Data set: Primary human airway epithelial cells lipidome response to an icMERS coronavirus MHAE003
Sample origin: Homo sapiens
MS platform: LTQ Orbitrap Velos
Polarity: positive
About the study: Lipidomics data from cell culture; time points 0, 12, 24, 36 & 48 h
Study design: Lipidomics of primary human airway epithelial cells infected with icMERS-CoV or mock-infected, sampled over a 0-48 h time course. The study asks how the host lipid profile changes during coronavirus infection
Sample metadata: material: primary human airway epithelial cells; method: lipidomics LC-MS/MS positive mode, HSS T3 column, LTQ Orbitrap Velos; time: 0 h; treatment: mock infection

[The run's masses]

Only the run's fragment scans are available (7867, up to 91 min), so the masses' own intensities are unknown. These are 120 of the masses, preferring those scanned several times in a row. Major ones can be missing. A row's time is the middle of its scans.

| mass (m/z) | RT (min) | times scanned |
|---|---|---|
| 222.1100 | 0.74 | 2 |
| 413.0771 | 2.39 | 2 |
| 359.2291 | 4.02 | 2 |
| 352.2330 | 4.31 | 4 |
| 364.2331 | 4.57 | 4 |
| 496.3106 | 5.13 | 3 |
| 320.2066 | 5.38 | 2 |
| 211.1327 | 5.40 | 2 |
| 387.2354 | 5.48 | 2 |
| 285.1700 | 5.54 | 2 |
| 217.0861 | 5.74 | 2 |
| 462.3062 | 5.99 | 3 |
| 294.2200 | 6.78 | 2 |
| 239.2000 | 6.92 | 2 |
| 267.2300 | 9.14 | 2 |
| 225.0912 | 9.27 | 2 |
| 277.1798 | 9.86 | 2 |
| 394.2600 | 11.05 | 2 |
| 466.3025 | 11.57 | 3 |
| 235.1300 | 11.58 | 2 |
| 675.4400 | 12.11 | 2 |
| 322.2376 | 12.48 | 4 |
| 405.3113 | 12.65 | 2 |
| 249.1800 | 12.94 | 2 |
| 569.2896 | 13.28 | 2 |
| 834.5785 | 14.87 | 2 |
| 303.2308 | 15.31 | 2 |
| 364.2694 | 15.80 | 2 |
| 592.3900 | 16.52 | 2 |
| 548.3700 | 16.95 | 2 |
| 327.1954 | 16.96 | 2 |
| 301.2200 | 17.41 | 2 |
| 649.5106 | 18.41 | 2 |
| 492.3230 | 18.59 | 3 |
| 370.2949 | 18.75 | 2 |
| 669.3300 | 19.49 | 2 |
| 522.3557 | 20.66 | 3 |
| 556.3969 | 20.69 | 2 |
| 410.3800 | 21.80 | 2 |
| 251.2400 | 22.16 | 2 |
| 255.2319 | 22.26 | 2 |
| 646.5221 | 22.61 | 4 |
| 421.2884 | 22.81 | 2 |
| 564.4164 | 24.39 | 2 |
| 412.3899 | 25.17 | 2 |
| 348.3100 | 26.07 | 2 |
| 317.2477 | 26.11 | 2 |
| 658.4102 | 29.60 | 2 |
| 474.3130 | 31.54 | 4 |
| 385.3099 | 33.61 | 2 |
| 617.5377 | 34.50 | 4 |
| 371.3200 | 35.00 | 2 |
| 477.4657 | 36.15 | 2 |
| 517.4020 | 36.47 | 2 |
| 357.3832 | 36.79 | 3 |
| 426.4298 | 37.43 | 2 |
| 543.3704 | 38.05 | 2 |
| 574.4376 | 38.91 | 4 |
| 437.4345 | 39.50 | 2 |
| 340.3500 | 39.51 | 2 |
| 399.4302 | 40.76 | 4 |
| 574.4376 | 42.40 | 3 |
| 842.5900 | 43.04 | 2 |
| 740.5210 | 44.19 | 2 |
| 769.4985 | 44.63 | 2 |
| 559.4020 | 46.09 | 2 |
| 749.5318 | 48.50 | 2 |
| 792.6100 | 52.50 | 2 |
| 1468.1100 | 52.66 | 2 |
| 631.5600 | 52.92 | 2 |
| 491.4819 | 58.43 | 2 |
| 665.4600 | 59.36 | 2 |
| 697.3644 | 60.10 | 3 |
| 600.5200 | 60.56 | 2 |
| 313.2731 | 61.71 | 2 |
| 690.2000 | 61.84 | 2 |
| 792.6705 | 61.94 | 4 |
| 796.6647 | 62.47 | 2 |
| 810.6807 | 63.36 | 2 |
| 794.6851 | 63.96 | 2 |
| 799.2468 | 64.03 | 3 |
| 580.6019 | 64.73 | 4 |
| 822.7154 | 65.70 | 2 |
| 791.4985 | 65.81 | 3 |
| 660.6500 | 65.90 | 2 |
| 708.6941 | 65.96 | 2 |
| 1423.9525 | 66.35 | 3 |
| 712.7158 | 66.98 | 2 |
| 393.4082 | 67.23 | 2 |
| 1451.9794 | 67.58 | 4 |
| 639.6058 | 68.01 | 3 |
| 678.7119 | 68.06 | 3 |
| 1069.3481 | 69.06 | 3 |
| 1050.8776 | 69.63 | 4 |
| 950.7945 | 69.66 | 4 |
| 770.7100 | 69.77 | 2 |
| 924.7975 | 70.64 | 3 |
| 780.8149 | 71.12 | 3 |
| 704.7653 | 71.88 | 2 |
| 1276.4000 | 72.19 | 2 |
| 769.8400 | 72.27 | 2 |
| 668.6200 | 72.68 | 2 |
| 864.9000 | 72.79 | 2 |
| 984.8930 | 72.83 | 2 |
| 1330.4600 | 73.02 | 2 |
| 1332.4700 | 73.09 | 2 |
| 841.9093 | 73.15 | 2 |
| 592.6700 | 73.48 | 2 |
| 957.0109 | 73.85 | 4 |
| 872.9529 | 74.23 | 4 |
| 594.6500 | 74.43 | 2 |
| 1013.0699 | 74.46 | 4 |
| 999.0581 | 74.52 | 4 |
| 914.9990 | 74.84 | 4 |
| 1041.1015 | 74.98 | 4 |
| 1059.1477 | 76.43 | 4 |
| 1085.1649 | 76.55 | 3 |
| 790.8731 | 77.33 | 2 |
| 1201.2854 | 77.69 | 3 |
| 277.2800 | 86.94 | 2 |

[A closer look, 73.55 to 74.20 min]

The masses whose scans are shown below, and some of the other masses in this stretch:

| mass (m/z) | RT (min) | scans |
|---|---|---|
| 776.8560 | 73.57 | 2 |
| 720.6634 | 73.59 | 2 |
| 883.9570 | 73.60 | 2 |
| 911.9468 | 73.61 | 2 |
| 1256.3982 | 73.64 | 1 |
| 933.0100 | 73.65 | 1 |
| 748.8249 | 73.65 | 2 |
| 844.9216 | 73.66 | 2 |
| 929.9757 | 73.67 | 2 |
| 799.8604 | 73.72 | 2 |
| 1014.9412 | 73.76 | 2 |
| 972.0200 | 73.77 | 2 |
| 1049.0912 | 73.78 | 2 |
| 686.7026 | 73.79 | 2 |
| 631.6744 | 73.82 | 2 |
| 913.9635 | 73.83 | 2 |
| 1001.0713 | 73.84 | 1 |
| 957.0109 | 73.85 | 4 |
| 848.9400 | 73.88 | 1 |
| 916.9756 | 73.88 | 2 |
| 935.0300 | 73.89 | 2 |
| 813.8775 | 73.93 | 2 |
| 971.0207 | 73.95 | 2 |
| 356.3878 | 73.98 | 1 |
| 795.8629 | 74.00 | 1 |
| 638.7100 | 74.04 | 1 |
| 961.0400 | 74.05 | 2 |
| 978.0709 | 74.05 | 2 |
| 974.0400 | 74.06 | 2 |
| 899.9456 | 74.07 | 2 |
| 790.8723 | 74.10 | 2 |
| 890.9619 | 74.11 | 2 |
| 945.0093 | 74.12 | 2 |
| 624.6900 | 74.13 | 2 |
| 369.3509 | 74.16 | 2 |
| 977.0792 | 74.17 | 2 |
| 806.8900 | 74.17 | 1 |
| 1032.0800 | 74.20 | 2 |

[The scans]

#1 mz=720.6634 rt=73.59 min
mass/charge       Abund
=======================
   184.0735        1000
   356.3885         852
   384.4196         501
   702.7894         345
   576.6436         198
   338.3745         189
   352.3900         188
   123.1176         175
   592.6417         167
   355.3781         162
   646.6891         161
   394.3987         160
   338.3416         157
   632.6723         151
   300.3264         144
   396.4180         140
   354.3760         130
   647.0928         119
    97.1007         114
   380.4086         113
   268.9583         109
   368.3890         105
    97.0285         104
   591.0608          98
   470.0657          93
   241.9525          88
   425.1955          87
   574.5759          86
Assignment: Low-mass fragments fit 123.1176 C9H15+, 97.1007 C7H13+. No formula scored well. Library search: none.

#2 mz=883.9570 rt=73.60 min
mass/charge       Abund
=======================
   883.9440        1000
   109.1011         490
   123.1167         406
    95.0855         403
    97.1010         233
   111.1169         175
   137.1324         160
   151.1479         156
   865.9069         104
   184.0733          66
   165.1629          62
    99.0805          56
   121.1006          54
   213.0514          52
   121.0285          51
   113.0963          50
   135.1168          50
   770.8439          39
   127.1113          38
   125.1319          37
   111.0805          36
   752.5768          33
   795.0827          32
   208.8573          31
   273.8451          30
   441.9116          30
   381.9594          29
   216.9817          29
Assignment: Low-mass fragments fit 151.1479 C11H19+, 137.1324 C10H17+, 135.1168 C10H15+, 125.1319 C9H17+, 123.1167 C9H15+, 121.1006 C9H13+, 111.1169 C8H15+, 109.1011 C8H13+, 97.1010 C7H13+, 95.0855 C7H11+. No formula scored well. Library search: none.

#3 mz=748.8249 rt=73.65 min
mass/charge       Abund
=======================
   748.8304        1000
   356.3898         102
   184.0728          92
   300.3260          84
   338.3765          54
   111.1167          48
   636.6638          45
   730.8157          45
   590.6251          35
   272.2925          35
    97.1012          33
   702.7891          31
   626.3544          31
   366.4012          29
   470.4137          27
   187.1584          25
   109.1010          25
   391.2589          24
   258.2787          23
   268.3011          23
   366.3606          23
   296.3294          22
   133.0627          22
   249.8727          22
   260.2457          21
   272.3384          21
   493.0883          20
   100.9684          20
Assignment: Precursor loses H2O to 730.8157. Low-mass fragments fit 111.1167 C8H15+, 109.1010 C8H13+, 97.1012 C7H13+. No formula scored well. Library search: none.

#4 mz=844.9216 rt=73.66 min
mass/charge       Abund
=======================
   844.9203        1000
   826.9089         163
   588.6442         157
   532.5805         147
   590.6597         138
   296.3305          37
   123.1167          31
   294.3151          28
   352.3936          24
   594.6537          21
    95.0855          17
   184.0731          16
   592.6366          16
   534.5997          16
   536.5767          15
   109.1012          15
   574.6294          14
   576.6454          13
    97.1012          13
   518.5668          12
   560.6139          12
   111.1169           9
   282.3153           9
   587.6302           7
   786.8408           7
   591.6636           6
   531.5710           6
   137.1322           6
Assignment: Precursor loses H2O to 826.9089. Low-mass fragments fit 123.1167 C9H15+, 111.1169 C8H15+, 109.1012 C8H13+, 97.1012 C7H13+, 95.0855 C7H11+. No formula scored well. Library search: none.

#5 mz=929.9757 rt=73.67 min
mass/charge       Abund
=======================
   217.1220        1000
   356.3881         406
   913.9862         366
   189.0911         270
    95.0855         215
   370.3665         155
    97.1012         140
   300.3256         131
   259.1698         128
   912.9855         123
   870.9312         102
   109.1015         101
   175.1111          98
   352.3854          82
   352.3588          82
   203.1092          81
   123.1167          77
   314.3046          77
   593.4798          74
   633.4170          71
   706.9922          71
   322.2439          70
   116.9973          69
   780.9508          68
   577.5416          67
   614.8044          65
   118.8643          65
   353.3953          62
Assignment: Low-mass fragments fit 123.1167 C9H15+, 109.1015 C8H13+, 97.1012 C7H13+, 95.0855 C7H11+. No formula scored well. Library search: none.

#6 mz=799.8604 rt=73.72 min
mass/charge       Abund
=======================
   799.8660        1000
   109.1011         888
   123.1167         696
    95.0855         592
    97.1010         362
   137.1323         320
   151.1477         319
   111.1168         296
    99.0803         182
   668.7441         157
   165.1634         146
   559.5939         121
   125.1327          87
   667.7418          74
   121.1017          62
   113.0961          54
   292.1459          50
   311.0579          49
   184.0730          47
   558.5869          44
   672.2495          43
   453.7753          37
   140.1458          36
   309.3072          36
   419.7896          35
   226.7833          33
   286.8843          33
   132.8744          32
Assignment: Low-mass fragments fit 165.1634 C12H21+, 151.1477 C11H19+, 137.1323 C10H17+, 125.1327 C9H17+, 123.1167 C9H15+, 121.1017 C9H13+, 111.1168 C8H15+, 109.1011 C8H13+, 97.1010 C7H13+, 95.0855 C7H11+. No formula scored well. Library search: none.

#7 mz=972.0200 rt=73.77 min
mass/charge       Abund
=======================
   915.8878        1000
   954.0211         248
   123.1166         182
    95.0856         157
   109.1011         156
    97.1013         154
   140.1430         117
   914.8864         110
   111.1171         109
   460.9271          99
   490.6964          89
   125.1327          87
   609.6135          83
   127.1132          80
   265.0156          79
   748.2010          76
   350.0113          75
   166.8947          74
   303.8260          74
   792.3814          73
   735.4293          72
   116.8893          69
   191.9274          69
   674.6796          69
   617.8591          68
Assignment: Low-mass fragments fit 140.1430 C9H18N+, 125.1327 C9H17+, 123.1166 C9H15+, 111.1171 C8H15+, 109.1011 C8H13+, 97.1013 C7H13+, 95.0856 C7H11+. No formula scored well. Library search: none.

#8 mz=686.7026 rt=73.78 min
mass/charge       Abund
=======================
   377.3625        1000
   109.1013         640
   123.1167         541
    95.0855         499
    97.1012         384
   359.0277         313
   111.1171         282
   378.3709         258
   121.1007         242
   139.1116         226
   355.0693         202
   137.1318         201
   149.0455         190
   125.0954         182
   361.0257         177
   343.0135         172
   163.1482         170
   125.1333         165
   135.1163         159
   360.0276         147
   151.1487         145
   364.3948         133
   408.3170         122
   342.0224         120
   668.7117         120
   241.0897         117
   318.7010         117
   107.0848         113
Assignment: Low-mass fragments fit 163.1482 C12H19+, 151.1487 C11H19+, 135.1163 C10H15+, 125.1333 C9H17+, 123.1167 C9H15+, 121.1007 C9H13+, 111.1171 C8H15+, 109.1013 C8H13+, 97.1012 C7H13+, 95.0855 C7H11+. No formula scored well. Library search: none.

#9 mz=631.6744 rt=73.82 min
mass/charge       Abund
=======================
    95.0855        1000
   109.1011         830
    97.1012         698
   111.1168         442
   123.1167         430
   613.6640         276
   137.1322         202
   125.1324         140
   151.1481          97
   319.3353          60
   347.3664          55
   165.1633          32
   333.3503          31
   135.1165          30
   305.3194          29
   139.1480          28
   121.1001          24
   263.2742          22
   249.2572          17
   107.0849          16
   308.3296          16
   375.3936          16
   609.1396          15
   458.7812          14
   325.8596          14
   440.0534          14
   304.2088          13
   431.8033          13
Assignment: C44H87O+; most likely C44H86O as [M+H]+. No structure assigned. Confidence 0.80.
Peaks:
95.0855 C7H11+
97.1012 C7H13+
109.1011 C8H13+
111.1168 C8H15+
123.1167 C9H15+
125.1324 C9H17+
137.1322 C10H17+
151.1481 C11H19+
319.3353 C23H43+
347.3664 C25H47+
613.6640 C44H85+ (H2O lost)
Chance of each structure for C44H86O [M+H]+:
CCCCCCCCC=CCCCCCCCCCCCCC(O)CCCCCCCCCCCC=CCCCCCCCC (in silico) (0.08)
CCCCCCCCC=CCCCCCCCCCCCCCC(=O)CCCCCCCCCCCCCCCCCCCC (in silico) (0.03)
none of these (0.89)

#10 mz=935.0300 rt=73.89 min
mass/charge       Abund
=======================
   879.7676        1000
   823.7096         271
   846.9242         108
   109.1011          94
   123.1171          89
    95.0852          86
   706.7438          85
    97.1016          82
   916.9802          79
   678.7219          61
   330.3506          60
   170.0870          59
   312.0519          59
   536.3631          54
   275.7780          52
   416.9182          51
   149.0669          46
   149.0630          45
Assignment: Low-mass fragments fit 123.1171 C9H15+, 109.1011 C8H13+, 97.1016 C7H13+, 95.0852 C7H11+. No formula scored well. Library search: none.

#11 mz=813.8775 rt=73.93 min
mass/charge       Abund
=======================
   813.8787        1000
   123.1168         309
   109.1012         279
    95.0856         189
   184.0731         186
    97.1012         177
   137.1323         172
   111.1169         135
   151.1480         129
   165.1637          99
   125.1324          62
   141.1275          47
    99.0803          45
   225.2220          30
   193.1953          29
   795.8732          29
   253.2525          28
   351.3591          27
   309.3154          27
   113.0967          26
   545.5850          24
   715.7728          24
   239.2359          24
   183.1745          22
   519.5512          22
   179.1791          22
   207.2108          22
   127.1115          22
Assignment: Low-mass fragments fit 165.1637 C12H21+, 151.1480 C11H19+, 137.1323 C10H17+, 125.1324 C9H17+, 123.1168 C9H15+, 113.0967 C7H13O+, 111.1169 C8H15+, 109.1012 C8H13+, 97.1012 C7H13+, 95.0856 C7H11+. No formula scored well. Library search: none.

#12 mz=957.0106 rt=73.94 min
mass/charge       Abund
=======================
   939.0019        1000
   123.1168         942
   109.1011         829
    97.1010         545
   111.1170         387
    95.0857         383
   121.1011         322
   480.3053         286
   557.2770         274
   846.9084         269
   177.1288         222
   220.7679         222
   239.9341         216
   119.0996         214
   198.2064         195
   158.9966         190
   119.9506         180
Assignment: Precursor loses H2O to 939.0019. Low-mass fragments fit 123.1168 C9H15+, 121.1011 C9H13+, 111.1170 C8H15+, 109.1011 C8H13+, 97.1010 C7H13+, 95.0857 C7H11+. No formula scored well. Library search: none.

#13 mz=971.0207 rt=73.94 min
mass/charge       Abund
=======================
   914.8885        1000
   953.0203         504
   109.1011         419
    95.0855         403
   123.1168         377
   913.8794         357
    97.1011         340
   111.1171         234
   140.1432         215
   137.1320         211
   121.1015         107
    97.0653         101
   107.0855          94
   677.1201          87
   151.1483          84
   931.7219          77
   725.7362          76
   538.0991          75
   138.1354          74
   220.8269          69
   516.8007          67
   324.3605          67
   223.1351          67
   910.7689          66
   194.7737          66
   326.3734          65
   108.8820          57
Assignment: Low-mass fragments fit 151.1483 C11H19+, 140.1432 C9H18N+, 137.1320 C10H17+, 123.1168 C9H15+, 121.1015 C9H13+, 111.1171 C8H15+, 109.1011 C8H13+, 107.0855 C8H11+, 97.1011 C7H13+, 97.0653 C6H9O+, 95.0855 C7H11+. No formula scored well. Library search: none.

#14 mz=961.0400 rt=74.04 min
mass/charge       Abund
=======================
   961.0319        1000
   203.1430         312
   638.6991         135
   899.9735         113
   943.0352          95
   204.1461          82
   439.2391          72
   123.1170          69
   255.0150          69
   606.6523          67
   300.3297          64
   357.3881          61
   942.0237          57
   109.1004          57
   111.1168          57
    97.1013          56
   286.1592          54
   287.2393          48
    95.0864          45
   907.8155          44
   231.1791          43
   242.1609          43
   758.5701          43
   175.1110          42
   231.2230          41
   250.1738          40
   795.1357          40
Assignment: Precursor loses H2O to 943.0352. Low-mass fragments fit 123.1170 C9H15+, 111.1168 C8H15+, 97.1013 C7H13+, 95.0864 C7H11+. No formula scored well. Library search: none.

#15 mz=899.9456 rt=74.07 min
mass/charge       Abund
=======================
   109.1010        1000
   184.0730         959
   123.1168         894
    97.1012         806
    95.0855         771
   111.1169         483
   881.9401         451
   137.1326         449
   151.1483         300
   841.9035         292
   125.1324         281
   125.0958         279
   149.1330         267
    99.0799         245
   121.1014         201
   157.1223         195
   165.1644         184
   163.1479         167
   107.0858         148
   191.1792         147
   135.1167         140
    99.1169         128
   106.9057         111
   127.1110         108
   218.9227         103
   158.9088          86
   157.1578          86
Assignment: Precursor loses H2O to 881.9401. Low-mass fragments fit 165.1644 C12H21+, 163.1479 C12H19+, 151.1483 C11H19+, 149.1330 C11H17+, 137.1326 C10H17+, 135.1167 C10H15+, 125.1324 C9H17+, 123.1168 C9H15+, 121.1014 C9H13+, 111.1169 C8H15+, 109.1010 C8H13+, 107.0858 C8H11+, 99.1169 C7H15+, 97.1012 C7H13+, 95.0855 C7H11+. No formula scored well. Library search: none.

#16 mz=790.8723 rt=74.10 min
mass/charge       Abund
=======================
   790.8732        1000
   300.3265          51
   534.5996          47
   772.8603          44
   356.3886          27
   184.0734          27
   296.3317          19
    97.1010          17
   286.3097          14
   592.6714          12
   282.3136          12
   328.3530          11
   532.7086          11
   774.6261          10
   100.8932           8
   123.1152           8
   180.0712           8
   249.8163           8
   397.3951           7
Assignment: Precursor loses H2O to 772.8603. Low-mass fragments fit 97.1010 C7H13+. No formula scored well. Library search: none.

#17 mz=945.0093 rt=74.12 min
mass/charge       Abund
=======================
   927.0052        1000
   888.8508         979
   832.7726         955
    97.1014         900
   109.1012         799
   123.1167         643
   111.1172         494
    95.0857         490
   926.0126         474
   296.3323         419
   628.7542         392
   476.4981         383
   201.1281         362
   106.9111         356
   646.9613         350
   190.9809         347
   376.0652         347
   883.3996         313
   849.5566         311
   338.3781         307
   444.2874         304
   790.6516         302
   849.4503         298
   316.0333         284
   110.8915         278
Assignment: Ion formula probably C64H130NO2+.

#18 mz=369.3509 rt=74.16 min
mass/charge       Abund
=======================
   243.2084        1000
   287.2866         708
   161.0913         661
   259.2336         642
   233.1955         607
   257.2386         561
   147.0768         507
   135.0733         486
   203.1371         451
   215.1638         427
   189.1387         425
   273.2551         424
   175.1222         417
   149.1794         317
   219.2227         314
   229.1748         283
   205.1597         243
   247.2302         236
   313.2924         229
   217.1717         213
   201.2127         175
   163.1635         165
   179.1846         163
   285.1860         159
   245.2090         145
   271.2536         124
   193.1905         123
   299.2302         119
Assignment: Ion formula probably C27H45+. Much of the strong signal is not assigned to this ion.

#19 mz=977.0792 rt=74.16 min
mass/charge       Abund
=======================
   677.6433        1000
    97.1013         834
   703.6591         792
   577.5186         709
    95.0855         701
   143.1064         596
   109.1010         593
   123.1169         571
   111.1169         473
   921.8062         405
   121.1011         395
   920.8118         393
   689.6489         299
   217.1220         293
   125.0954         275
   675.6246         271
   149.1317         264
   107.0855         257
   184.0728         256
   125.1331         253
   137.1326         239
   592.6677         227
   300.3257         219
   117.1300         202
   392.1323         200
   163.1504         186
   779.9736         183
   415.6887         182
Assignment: Low-mass fragments fit 137.1326 C10H17+, 125.1331 C9H17+, 123.1169 C9H15+, 121.1011 C9H13+, 111.1169 C8H15+, 109.1010 C8H13+, 107.0855 C8H11+, 97.1013 C7H13+, 95.0855 C7H11+. No formula scored well. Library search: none.

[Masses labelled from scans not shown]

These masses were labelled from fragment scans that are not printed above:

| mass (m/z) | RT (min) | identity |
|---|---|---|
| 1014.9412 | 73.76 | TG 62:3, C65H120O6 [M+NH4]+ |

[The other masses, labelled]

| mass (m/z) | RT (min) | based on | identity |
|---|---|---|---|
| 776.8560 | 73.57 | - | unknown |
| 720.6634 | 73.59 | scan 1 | unknown |
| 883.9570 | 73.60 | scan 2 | unknown |
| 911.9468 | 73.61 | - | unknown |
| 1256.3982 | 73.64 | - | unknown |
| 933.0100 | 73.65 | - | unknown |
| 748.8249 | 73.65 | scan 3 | unknown |
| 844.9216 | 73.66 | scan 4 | unknown |
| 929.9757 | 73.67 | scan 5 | unknown |
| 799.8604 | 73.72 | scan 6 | unknown |
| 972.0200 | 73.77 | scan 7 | unknown |
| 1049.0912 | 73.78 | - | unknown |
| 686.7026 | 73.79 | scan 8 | unknown |
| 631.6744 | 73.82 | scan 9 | probably C44H86O [M+H]+ |
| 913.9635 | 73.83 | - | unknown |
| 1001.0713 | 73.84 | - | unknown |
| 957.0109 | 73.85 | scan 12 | unknown |
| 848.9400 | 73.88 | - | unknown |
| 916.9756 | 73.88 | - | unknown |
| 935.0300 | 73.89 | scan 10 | unknown |
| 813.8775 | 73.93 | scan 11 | unknown |
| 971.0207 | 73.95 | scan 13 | unknown |
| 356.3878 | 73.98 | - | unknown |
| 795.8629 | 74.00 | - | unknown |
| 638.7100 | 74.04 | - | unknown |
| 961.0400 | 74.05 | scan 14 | unknown |
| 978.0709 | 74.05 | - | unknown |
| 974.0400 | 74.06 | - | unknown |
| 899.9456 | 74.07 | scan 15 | unknown |
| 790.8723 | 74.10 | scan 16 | unknown |
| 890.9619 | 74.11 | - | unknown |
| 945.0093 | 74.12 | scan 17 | tentatively C64H130NO2+ |
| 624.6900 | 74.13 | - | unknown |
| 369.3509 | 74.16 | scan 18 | tentatively C27H45+ (the spectrum may be mixed) |
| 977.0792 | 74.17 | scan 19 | unknown |
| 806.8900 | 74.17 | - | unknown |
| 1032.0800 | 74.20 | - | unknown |